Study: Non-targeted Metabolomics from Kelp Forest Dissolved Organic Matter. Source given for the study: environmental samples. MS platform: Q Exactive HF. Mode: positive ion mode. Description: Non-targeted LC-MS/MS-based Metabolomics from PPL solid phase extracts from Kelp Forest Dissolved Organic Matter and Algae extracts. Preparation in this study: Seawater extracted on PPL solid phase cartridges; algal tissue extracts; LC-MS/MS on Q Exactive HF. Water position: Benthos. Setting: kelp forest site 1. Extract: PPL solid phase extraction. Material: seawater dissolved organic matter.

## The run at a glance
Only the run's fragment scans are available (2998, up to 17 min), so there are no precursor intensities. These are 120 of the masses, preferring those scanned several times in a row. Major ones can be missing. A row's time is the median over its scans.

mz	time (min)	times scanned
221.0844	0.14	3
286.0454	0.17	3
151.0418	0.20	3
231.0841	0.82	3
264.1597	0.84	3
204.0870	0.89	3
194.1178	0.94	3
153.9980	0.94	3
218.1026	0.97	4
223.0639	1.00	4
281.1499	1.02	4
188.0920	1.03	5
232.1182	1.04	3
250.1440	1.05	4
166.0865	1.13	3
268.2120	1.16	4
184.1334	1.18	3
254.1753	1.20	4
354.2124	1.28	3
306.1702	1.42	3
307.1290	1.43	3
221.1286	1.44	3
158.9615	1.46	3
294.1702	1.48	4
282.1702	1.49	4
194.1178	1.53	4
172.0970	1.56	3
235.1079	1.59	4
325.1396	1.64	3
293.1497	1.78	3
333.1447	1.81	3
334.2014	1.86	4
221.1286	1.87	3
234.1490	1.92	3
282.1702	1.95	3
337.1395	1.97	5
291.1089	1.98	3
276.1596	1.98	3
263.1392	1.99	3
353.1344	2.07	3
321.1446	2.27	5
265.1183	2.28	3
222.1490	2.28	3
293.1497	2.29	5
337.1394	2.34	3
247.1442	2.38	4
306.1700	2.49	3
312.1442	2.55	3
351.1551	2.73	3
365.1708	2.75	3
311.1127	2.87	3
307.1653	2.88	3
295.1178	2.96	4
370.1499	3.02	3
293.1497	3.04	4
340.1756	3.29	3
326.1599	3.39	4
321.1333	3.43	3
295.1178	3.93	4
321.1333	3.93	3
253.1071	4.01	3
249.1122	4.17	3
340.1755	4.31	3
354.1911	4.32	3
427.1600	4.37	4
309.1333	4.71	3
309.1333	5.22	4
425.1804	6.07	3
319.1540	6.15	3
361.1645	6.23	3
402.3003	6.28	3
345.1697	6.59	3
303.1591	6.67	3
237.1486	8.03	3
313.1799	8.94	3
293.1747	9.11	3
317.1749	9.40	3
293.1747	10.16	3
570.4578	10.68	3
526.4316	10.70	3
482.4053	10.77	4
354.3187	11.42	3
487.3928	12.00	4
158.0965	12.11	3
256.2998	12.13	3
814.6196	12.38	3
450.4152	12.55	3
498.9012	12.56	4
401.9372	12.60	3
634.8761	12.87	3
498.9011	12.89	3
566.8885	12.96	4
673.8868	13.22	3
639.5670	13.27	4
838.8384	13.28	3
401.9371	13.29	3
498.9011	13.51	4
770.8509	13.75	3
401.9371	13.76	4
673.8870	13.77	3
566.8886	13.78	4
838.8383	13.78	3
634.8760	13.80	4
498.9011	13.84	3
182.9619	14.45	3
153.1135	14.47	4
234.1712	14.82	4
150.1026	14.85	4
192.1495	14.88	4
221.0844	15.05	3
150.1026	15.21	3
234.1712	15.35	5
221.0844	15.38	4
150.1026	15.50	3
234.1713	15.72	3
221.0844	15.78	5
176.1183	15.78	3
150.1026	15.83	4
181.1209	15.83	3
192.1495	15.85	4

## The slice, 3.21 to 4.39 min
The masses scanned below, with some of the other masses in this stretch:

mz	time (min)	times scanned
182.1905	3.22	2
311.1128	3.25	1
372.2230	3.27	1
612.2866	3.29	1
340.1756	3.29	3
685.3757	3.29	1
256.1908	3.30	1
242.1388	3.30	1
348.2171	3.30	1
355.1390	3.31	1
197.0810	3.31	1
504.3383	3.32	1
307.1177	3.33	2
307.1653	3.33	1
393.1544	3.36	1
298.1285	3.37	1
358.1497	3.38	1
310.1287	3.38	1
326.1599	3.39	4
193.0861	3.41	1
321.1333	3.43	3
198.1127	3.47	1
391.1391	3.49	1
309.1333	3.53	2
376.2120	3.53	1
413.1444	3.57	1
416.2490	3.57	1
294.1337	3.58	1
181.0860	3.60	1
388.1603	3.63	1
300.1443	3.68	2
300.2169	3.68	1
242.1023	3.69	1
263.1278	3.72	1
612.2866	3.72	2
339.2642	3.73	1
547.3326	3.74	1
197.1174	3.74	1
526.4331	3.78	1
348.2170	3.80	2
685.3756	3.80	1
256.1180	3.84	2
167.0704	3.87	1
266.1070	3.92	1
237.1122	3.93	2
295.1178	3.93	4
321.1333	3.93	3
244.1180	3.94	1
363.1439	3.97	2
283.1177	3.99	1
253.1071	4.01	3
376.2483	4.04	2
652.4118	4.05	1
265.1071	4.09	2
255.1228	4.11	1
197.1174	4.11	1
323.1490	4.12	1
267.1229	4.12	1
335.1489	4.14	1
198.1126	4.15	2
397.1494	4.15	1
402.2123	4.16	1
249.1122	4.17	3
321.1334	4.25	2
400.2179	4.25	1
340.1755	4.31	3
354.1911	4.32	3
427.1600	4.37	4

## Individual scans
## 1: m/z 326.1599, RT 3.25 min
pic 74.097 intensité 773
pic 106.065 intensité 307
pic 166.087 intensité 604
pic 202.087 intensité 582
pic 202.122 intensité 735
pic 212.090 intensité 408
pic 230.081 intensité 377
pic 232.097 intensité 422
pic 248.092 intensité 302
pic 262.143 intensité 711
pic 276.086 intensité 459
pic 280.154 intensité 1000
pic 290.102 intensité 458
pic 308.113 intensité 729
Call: Ion C16H24NO6+, likely [M+H]+ of C16H23NO6; structure open. Estimated probability 0.98. Likely class: Carboxylic acids and derivatives.
Annotated peaks: m/z 280.154 C15H22NO4+ (CH2O2 lost) | m/z 248.092 C13H14NO4+ | m/z 232.097 C13H14NO3+ | m/z 230.081 C13H12NO3+ | m/z 202.122 C13H16NO+ | m/z 166.087 C9H12NO2+ | m/z 106.065 C7H8N+ | m/z 74.097 C4H12N+

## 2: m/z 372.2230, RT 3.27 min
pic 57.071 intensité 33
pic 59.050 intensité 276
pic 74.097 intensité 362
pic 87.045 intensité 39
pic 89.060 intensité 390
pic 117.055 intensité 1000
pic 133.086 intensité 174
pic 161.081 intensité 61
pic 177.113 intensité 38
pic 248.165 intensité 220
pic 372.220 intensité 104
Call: The ion is C15H34NO9+. Estimated probability 0.99. Likely class: Carboxylic acids and derivatives.
Annotated peaks: m/z 372.220 C15H34NO9+ precursor | m/z 161.081 C7H13O4+ | m/z 133.086 C6H13O3+ | m/z 117.055 C5H9O3+ | m/z 89.060 C4H9O2+ | m/z 59.050 C3H7O+

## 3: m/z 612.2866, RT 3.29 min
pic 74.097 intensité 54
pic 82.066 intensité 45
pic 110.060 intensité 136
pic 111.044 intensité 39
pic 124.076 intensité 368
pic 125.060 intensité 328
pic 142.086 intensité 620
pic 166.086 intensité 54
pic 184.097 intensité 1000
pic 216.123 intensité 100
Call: Tentative composition C26H46NO15+. Estimated probability 0.78. Likely class: Organooxygen compounds.
Annotated peaks: m/z 216.123 C10H18NO4+ | m/z 184.097 C9H14NO3+ | m/z 166.086 C9H12NO2+ | m/z 142.086 C7H12NO2+ | m/z 125.060 C7H9O2+ | m/z 124.076 C7H10NO+ | m/z 110.060 C6H8NO+ | m/z 82.066 C5H8N+ | m/z 74.097 C4H12N+

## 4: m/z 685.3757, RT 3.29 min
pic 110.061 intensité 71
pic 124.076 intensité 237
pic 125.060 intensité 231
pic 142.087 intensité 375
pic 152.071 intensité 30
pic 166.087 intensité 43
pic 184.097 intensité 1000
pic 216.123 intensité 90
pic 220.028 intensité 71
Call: Small ions: 142.087 C7H12NO2+, 125.060 C7H9O2+, 124.076 C7H10NO+, 110.061 C6H8NO+.

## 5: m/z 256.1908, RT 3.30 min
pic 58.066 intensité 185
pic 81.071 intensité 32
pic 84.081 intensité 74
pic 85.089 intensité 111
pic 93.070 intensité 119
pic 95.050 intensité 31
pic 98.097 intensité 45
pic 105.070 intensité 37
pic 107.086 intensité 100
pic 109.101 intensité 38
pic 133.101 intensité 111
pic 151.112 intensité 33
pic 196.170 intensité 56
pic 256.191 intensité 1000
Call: The ion is C14H26NO3+. Estimated probability 0.99.
Annotated peaks: m/z 256.191 C14H26NO3+ precursor | m/z 196.170 C12H22NO+ (C2H4O2 lost) | m/z 151.112 C10H15O+ | m/z 133.101 C10H13+ | m/z 109.101 C8H13+ | m/z 107.086 C8H11+ | m/z 105.070 C8H9+ | m/z 98.097 C6H12N+ | m/z 95.050 C6H7O+ | m/z 93.070 C7H9+ | m/z 84.081 C5H10N+ | m/z 81.071 C6H9+ | m/z 58.066 C3H8N+

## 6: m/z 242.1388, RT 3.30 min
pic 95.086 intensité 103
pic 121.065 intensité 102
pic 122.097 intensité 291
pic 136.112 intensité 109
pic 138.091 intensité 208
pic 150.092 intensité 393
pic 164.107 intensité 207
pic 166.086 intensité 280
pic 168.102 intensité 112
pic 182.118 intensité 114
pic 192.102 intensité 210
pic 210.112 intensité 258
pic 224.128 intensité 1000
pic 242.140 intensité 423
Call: Ion C12H20NO4+, likely [M+H]+ of C12H19NO4; structure open. Estimated probability 0.91.
Annotated peaks: m/z 242.140 C12H20NO4+ precursor | m/z 224.128 C12H18NO3+ (H2O lost) | m/z 210.112 C11H16NO3+ (CH4O lost) | m/z 192.102 C11H14NO2+ | m/z 182.118 C10H16NO2+ (C2H4O2 lost) | m/z 168.102 C9H14NO2+ (C3H6O2 lost) | m/z 166.086 C9H12NO2+ (C3H8O2 lost) | m/z 164.107 C10H14NO+ (C2H6O3 lost) | m/z 150.092 C9H12NO+ (C3H8O3 lost) | m/z 138.091 C8H12NO+ | m/z 136.112 C9H14N+ | m/z 122.097 C8H12N+ | m/z 121.065 C8H9O+ | m/z 95.086 C7H11+

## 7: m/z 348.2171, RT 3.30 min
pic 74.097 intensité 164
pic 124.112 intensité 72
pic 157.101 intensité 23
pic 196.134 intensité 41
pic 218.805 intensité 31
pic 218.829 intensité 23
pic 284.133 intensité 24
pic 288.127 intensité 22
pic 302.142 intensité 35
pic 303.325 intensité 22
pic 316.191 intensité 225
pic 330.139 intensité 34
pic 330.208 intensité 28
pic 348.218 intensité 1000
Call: Ion C20H30NO4+, likely [M+H]+ of C20H29NO4; structure open. Estimated probability 0.73.
Annotated peaks: m/z 348.218 C20H30NO4+ precursor | m/z 330.208 C20H28NO3+ (H2O lost) | m/z 316.191 C19H26NO3+ (CH4O lost) | m/z 196.134 C11H18NO2+ | m/z 157.101 C12H13+ | m/z 124.112 C8H14N+ | m/z 74.097 C4H12N+

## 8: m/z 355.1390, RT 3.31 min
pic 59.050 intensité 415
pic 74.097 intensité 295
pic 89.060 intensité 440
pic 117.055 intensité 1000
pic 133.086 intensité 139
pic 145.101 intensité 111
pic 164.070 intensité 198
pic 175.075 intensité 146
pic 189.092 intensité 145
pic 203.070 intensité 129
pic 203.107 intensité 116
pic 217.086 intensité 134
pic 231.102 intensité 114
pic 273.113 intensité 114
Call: Ion C17H23O8+, likely [M+H]+ of C17H22O8; structure open. Estimated probability 0.95.
Annotated peaks: m/z 273.113 C16H17O4+ | m/z 231.102 C14H15O3+ | m/z 217.086 C13H13O3+ | m/z 203.107 C13H15O2+ | m/z 203.070 C12H11O3+ | m/z 189.092 C12H13O2+ | m/z 175.075 C11H11O2+ | m/z 145.101 C11H13+ | m/z 133.086 C6H13O3+ | m/z 117.055 C5H9O3+ | m/z 89.060 C4H9O2+ | m/z 59.050 C3H7O+

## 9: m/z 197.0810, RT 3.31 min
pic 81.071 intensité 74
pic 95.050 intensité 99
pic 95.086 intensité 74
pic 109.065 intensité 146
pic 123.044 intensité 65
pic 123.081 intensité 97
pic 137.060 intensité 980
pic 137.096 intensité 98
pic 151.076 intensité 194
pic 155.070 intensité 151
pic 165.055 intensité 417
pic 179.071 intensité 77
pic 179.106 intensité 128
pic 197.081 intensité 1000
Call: The ion is C10H13O4+. Estimated probability 1.00.
Annotated peaks: m/z 197.081 C10H13O4+ precursor | m/z 179.071 C10H11O3+ (H2O lost) | m/z 165.055 C9H9O3+ (CH4O lost) | m/z 155.070 C8H11O3+ (C2H2O lost) | m/z 151.076 C9H11O2+ (CH2O2 lost) | m/z 137.060 C8H9O2+ (C2H4O2 lost) | m/z 123.081 C8H11O+ (C2H2O3 lost) | m/z 123.044 C7H7O2+ (C3H6O2 lost) | m/z 109.065 C7H9O+ (C3H4O3 lost) | m/z 95.086 C7H11+ | m/z 95.050 C6H7O+ | m/z 81.071 C6H9+

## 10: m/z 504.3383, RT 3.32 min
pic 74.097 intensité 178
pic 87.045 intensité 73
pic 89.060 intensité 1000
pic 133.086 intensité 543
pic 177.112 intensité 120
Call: Ion C22H50NO11+, likely [M+NH4]+ of C22H46O11; structure open. Estimated probability 0.94. Likely class: Organooxygen compounds.
Annotated peaks: m/z 177.112 C8H17O4+ | m/z 133.086 C6H13O3+ | m/z 89.060 C4H9O2+ | m/z 87.045 C4H7O2+
Candidates for C22H46O11 [M+NH4]+, with the chance of each: CCOCCOCCOCCOCCOCCOCCOCCOCCOCCOCCO: 50% | CCC(O)COCCOCCOCCOCCOCCOCCOCCOCCOCCO: 4% | other: 46%

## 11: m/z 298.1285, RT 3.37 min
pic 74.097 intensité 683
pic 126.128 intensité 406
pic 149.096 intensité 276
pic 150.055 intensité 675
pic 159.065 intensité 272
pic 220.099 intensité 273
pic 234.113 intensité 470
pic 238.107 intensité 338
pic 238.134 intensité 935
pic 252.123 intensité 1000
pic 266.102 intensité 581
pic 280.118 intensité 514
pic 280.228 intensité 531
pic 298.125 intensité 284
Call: The ion is C14H20NO6+. Estimated probability 1.00.
Annotated peaks: m/z 280.118 C14H18NO5+ (H2O lost) | m/z 266.102 C13H16NO5+ (CH4O lost) | m/z 238.107 C12H16NO4+ (C2H4O2 lost) | m/z 234.113 C13H16NO3+ (CH2O2 + H2O lost) | m/z 159.065 C7H11O4+ | m/z 150.055 C8H8NO2+ | m/z 149.096 C10H13O+ | m/z 126.128 C8H16N+ | m/z 74.097 C4H12N+

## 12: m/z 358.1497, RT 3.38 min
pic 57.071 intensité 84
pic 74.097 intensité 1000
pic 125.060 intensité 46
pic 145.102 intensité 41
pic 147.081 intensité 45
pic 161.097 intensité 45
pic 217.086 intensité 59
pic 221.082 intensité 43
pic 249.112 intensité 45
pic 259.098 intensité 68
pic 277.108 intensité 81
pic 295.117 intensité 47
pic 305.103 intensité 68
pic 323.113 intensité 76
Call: Tentative composition C16H24NO8+. Estimated probability 0.68.
Annotated peaks: m/z 323.113 C16H19O7+ (H2O + NH3 lost) | m/z 305.103 C16H17O6+ (2 H2O + NH3 lost) | m/z 277.108 C15H17O5+ | m/z 259.098 C15H15O4+ | m/z 249.112 C14H17O4+ | m/z 217.086 C13H13O3+ | m/z 161.097 C11H13O+ | m/z 147.081 C10H11O+ | m/z 145.102 C11H13+ | m/z 125.060 C7H9O2+ | m/z 57.071 C4H9+

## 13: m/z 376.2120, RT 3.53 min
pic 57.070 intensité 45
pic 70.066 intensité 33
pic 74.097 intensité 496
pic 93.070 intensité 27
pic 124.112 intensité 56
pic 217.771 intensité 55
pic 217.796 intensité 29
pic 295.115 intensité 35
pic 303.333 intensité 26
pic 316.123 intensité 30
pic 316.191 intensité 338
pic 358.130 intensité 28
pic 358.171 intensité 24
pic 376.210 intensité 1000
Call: Candidate ion formulas, none certain: C21H30NO5+ 0.68. If C21H30NO5+: assigned product ions: 316.191 C19H26NO3+, 93.070 C7H9+, 57.070 C4H9+. Losses from the precursor: C2H4O2 to 316.191.

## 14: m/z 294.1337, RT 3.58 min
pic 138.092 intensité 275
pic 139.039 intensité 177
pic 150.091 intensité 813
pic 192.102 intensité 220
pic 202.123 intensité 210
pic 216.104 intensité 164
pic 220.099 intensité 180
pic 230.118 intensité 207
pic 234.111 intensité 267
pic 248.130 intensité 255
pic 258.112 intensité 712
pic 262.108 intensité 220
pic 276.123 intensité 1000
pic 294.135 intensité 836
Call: Ion C15H20NO5+, likely [M+H]+ of C15H19NO5; structure open. Estimated probability 0.78.
Annotated peaks: m/z 294.135 C15H20NO5+ precursor | m/z 276.123 C15H18NO4+ (H2O lost) | m/z 262.108 C14H16NO4+ (CH4O lost) | m/z 258.112 C15H16NO3+ (2 H2O lost) | m/z 230.118 C14H16NO2+ (CH2O2 + H2O lost) | m/z 202.123 C13H16NO+ (C2H4O4 lost) | m/z 192.102 C11H14NO2+ | m/z 150.091 C9H12NO+ | m/z 139.039 C7H7O3+ | m/z 138.092 C8H12NO+

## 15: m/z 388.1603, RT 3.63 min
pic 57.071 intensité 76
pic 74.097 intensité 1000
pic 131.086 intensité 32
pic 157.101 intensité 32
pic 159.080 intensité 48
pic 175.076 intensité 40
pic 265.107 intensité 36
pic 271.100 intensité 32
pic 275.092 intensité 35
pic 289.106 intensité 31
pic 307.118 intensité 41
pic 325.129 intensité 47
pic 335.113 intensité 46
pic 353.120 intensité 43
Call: Tentative composition C17H26NO9+. Estimated probability 0.81.
Annotated peaks: m/z 335.113 C17H19O7+ (2 H2O + NH3 lost) | m/z 325.129 C16H21O7+ (CH5NO2 lost) | m/z 307.118 C16H19O6+ | m/z 159.080 C11H11O+ | m/z 74.097 C4H12N+ | m/z 57.071 C4H9+

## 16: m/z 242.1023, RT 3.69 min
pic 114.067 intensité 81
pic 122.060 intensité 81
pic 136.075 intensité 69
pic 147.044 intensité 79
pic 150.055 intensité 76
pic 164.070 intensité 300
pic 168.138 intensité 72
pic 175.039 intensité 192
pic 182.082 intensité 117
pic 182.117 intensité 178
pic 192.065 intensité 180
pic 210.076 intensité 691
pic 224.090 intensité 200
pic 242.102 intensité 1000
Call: Ion C11H16NO5+, likely [M+H]+ of C11H15NO5; structure open. Estimated probability 0.83.
Annotated peaks: m/z 242.102 C11H16NO5+ precursor | m/z 210.076 C10H12NO4+ (CH4O lost) | m/z 192.065 C10H10NO3+ | m/z 182.082 C9H12NO3+ (C2H4O2 lost) | m/z 175.039 C10H7O3+ | m/z 164.070 C9H10NO2+ (C2H6O3 lost) | m/z 150.055 C8H8NO2+ (C3H8O3 lost) | m/z 147.044 C9H7O2+ | m/z 136.075 C8H10NO+ | m/z 122.060 C7H8NO+

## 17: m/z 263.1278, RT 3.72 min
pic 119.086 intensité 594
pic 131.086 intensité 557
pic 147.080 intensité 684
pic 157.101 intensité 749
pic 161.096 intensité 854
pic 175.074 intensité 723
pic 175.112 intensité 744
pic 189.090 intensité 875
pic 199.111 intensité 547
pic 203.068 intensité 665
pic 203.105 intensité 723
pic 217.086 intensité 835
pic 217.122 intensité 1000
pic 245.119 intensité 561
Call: Losses from the precursor: CH2O2 to 217.122, C2H6O to 217.086, CH2O2 + H2O to 199.111, C5H8O4 to 131.086. Small ions: 161.096 C11H13O+, 157.101 C12H13+, 147.080 C10H11O+, 131.086 C10H11+, 119.086 C9H11+.

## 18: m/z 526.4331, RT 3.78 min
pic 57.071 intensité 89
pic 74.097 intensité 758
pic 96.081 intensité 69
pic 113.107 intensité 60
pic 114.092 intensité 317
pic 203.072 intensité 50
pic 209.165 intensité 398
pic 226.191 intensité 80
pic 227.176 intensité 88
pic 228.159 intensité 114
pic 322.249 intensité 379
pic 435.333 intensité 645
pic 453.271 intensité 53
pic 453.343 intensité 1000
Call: Small ions: 114.092 C6H12NO+, 113.107 C6H13N2+, 96.081 C6H10N+, 74.097 C4H12N+.

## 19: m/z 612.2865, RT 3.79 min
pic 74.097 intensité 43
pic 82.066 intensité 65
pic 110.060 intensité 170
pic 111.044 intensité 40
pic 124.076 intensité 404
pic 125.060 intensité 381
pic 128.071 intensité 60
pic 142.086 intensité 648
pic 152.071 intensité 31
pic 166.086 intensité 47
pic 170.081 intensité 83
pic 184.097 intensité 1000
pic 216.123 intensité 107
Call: Tentative composition C26H46NO15+. A better scan would help confirm this. Estimated probability 0.76.
Annotated peaks: m/z 216.123 C10H18NO4+ | m/z 184.097 C9H14NO3+ | m/z 170.081 C8H12NO3+ | m/z 166.086 C9H12NO2+ | m/z 142.086 C7H12NO2+ | m/z 128.071 C6H10NO2+ | m/z 125.060 C7H9O2+ | m/z 124.076 C7H10NO+ | m/z 111.044 C6H7O2+ | m/z 110.060 C6H8NO+ | m/z 82.066 C5H8N+ | m/z 74.097 C4H12N+

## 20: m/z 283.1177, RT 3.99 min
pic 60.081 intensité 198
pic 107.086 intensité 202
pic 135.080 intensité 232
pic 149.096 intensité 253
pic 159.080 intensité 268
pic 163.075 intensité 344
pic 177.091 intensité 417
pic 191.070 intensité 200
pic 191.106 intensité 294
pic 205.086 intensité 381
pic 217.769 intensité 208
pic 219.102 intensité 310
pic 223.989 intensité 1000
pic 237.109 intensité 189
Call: Ion C14H19O6+, likely [M+H]+ of C14H18O6; structure open. Estimated probability 0.96.
Annotated peaks: m/z 219.102 C13H15O3+ (CH2O2 + H2O lost) | m/z 205.086 C12H13O3+ (C2H6O3 lost) | m/z 191.106 C12H15O2+ (C2H4O4 lost) | m/z 177.091 C11H13O2+ | m/z 163.075 C10H11O2+ | m/z 159.080 C11H11O+ | m/z 149.096 C10H13O+ | m/z 135.080 C9H11O+ | m/z 107.086 C8H11+
Candidates for C14H18O6 [M+H]+, with the chance of each: CC1CCC2C(=O)C(=O)OC3OC4(C)CCC1C32OO4: 37% | CC1C(=O)OC2OC3(C)CCC4CC(=O)CC1C42OO3: 5% | other: 58%

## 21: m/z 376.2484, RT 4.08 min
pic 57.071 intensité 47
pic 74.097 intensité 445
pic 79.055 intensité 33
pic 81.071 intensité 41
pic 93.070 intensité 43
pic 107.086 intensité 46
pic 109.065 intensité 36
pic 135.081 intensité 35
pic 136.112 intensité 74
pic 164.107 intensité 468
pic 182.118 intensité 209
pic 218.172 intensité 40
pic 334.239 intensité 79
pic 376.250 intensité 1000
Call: The ion is C22H34NO4+. Estimated probability 0.99.
Annotated peaks: m/z 376.250 C22H34NO4+ precursor | m/z 334.239 C20H32NO3+ (C2H2O lost) | m/z 182.118 C10H16NO2+ | m/z 164.107 C10H14NO+ | m/z 136.112 C9H14N+ | m/z 135.081 C9H11O+ | m/z 109.065 C7H9O+ | m/z 107.086 C8H11+ | m/z 93.070 C7H9+ | m/z 81.071 C6H9+ | m/z 79.055 C6H7+ | m/z 74.097 C4H12N+ | m/z 57.071 C4H9+

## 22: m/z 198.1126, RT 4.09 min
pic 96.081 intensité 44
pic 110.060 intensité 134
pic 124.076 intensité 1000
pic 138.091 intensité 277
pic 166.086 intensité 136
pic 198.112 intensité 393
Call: Ion C10H16NO3+, likely [M+H]+ of C10H15NO3; structure open. Estimated probability 0.73.
Annotated peaks: m/z 198.112 C10H16NO3+ precursor | m/z 166.086 C9H12NO2+ (CH4O lost) | m/z 138.091 C8H12NO+ (C2H4O2 lost) | m/z 124.076 C7H10NO+ (C3H6O2 lost) | m/z 110.060 C6H8NO+ (C4H8O2 lost) | m/z 96.081 C6H10N+

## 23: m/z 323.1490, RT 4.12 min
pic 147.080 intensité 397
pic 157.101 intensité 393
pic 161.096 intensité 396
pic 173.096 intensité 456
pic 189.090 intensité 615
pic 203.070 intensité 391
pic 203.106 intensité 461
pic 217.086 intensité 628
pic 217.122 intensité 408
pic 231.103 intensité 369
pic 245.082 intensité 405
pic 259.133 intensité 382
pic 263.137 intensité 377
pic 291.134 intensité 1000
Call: Losses from the precursor: CH2O2 + H2O to 259.133, C6H10O5 to 161.096. Small ions: 161.096 C11H13O+, 157.101 C12H13+, 147.080 C10H11O+.

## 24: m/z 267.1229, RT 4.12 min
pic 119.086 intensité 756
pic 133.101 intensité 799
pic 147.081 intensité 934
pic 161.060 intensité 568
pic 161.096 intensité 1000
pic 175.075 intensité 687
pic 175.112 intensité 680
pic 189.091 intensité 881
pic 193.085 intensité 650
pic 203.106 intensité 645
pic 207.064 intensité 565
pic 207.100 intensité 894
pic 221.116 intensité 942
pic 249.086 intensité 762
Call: The ion is C14H19O5+. Estimated probability 0.99.
Annotated peaks: m/z 189.091 C12H13O2+ (C2H6O3 lost) | m/z 175.112 C12H15O+ (C2H4O4 lost) | m/z 175.075 C11H11O2+ (C3H8O3 lost) | m/z 161.096 C11H13O+ | m/z 161.060 C10H9O2+ | m/z 147.081 C10H11O+ | m/z 133.101 C10H13+ | m/z 119.086 C9H11+

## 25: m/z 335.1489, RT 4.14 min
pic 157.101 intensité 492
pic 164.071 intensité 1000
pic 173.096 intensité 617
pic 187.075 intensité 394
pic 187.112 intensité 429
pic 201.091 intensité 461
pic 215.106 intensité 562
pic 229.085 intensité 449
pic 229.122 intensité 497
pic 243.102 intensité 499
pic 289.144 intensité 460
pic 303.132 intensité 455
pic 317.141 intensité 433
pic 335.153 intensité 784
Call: Losses from the precursor: CH2O2 to 289.144, C6H10O5 to 173.096. Small ions: 157.101 C12H13+.

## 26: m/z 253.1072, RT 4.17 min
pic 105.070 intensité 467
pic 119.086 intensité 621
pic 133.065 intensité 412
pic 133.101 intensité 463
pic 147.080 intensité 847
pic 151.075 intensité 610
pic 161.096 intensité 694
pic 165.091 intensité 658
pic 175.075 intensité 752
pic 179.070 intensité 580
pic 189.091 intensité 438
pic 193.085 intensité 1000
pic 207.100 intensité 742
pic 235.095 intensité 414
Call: The ion is C13H17O5+. Estimated probability 1.00.
Annotated peaks: m/z 193.085 C11H13O3+ (C2H4O2 lost) | m/z 189.091 C12H13O2+ (CH2O2 + H2O lost) | m/z 179.070 C10H11O3+ (C3H6O2 lost) | m/z 175.075 C11H11O2+ (C2H6O3 lost) | m/z 165.091 C10H13O2+ (C3H4O3 lost) | m/z 161.096 C11H13O+ (C2H4O4 lost) | m/z 151.075 C9H11O2+ | m/z 147.080 C10H11O+ | m/z 133.101 C10H13+ | m/z 133.065 C9H9O+ | m/z 119.086 C9H11+ | m/z 105.070 C8H9+

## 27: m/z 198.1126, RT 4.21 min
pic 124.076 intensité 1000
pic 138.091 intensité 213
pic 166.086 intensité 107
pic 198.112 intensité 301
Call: Ion C10H16NO3+, likely [M+H]+ of C10H15NO3; structure open. Estimated probability 0.73.
Annotated peaks: m/z 198.112 C10H16NO3+ precursor | m/z 166.086 C9H12NO2+ (CH4O lost) | m/z 138.091 C8H12NO+ (C2H4O2 lost) | m/z 124.076 C7H10NO+ (C3H6O2 lost)

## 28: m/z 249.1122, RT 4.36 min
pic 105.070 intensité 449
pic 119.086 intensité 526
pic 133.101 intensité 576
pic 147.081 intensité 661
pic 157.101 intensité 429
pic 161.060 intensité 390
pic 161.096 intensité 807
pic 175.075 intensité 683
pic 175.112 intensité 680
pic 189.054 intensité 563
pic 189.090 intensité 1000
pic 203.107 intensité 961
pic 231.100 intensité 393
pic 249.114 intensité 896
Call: The ion is C14H17O4+. Estimated probability 0.99.
Annotated peaks: m/z 249.114 C14H17O4+ precursor | m/z 203.107 C13H15O2+ (CH2O2 lost) | m/z 189.090 C12H13O2+ (C2H4O2 lost) | m/z 189.054 C11H9O3+ (C3H8O lost) | m/z 175.112 C12H15O+ (C2H2O3 lost) | m/z 175.075 C11H11O2+ (C3H6O2 lost) | m/z 161.096 C11H13O+ (C3H4O3 lost) | m/z 161.060 C10H9O2+ (C4H8O2 lost) | m/z 157.101 C12H13+ (C2H4O4 lost) | m/z 147.081 C10H11O+ | m/z 133.101 C10H13+ | m/z 119.086 C9H11+ | m/z 105.070 C8H9+

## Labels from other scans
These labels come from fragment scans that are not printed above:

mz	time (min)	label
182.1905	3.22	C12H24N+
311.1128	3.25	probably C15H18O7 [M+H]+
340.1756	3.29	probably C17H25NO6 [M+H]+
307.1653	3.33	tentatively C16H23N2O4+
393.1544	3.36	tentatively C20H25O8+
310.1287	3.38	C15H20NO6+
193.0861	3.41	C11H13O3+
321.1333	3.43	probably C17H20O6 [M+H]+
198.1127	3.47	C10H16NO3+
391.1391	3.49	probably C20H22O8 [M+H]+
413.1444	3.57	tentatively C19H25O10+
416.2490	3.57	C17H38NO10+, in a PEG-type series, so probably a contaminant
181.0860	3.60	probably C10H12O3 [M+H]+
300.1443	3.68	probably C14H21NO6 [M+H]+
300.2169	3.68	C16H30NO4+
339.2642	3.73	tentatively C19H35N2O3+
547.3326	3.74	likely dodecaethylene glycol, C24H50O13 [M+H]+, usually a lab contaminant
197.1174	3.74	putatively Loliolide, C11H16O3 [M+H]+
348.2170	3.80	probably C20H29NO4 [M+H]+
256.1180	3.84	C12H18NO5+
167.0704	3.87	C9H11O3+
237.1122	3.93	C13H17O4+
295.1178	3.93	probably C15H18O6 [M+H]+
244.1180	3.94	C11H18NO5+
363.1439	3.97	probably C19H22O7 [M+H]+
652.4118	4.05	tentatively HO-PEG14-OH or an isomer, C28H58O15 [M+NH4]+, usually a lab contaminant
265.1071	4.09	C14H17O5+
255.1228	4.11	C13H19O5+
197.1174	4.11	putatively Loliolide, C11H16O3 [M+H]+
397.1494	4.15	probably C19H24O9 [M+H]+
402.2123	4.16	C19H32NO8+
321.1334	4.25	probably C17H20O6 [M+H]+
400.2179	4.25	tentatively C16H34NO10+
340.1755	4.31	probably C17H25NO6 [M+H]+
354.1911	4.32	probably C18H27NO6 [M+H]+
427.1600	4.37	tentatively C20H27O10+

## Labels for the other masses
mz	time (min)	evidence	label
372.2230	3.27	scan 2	C15H34NO9+, in a PEG-type series, so probably a contaminant
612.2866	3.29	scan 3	tentatively C26H46NO15+
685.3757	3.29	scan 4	unassigned
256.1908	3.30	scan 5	C14H26NO3+
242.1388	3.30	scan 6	probably C12H19NO4 [M+H]+
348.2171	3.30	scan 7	probably C20H29NO4 [M+H]+
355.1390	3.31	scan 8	probably C17H22O8 [M+H]+
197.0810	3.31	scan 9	C10H13O4+
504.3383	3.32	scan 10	probably C22H46O11 [M+NH4]+, in a PEG-type series, so probably a contaminant
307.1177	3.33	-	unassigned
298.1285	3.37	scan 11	C14H20NO6+
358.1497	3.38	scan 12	tentatively C16H24NO8+
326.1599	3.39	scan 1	probably C16H23NO6 [M+H]+
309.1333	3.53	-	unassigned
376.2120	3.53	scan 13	unassigned
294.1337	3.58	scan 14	probably C15H19NO5 [M+H]+
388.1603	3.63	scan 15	tentatively C17H26NO9+
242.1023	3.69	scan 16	probably C11H15NO5 [M+H]+
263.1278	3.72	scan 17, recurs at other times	unassigned (perhaps background, or a peak's tail)
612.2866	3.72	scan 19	tentatively C26H46NO15+
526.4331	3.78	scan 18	unassigned
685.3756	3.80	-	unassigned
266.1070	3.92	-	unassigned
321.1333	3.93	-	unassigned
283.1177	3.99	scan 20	probably C14H18O6 [M+H]+
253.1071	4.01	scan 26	C13H17O5+
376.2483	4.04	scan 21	C22H34NO4+
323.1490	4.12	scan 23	unassigned
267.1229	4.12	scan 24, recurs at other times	C14H19O5+ (perhaps background, or a peak's tail)
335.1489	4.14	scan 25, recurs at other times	unassigned (perhaps background, or a peak's tail)
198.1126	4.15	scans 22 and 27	probably C10H15NO3 [M+H]+
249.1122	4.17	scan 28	C14H17O4+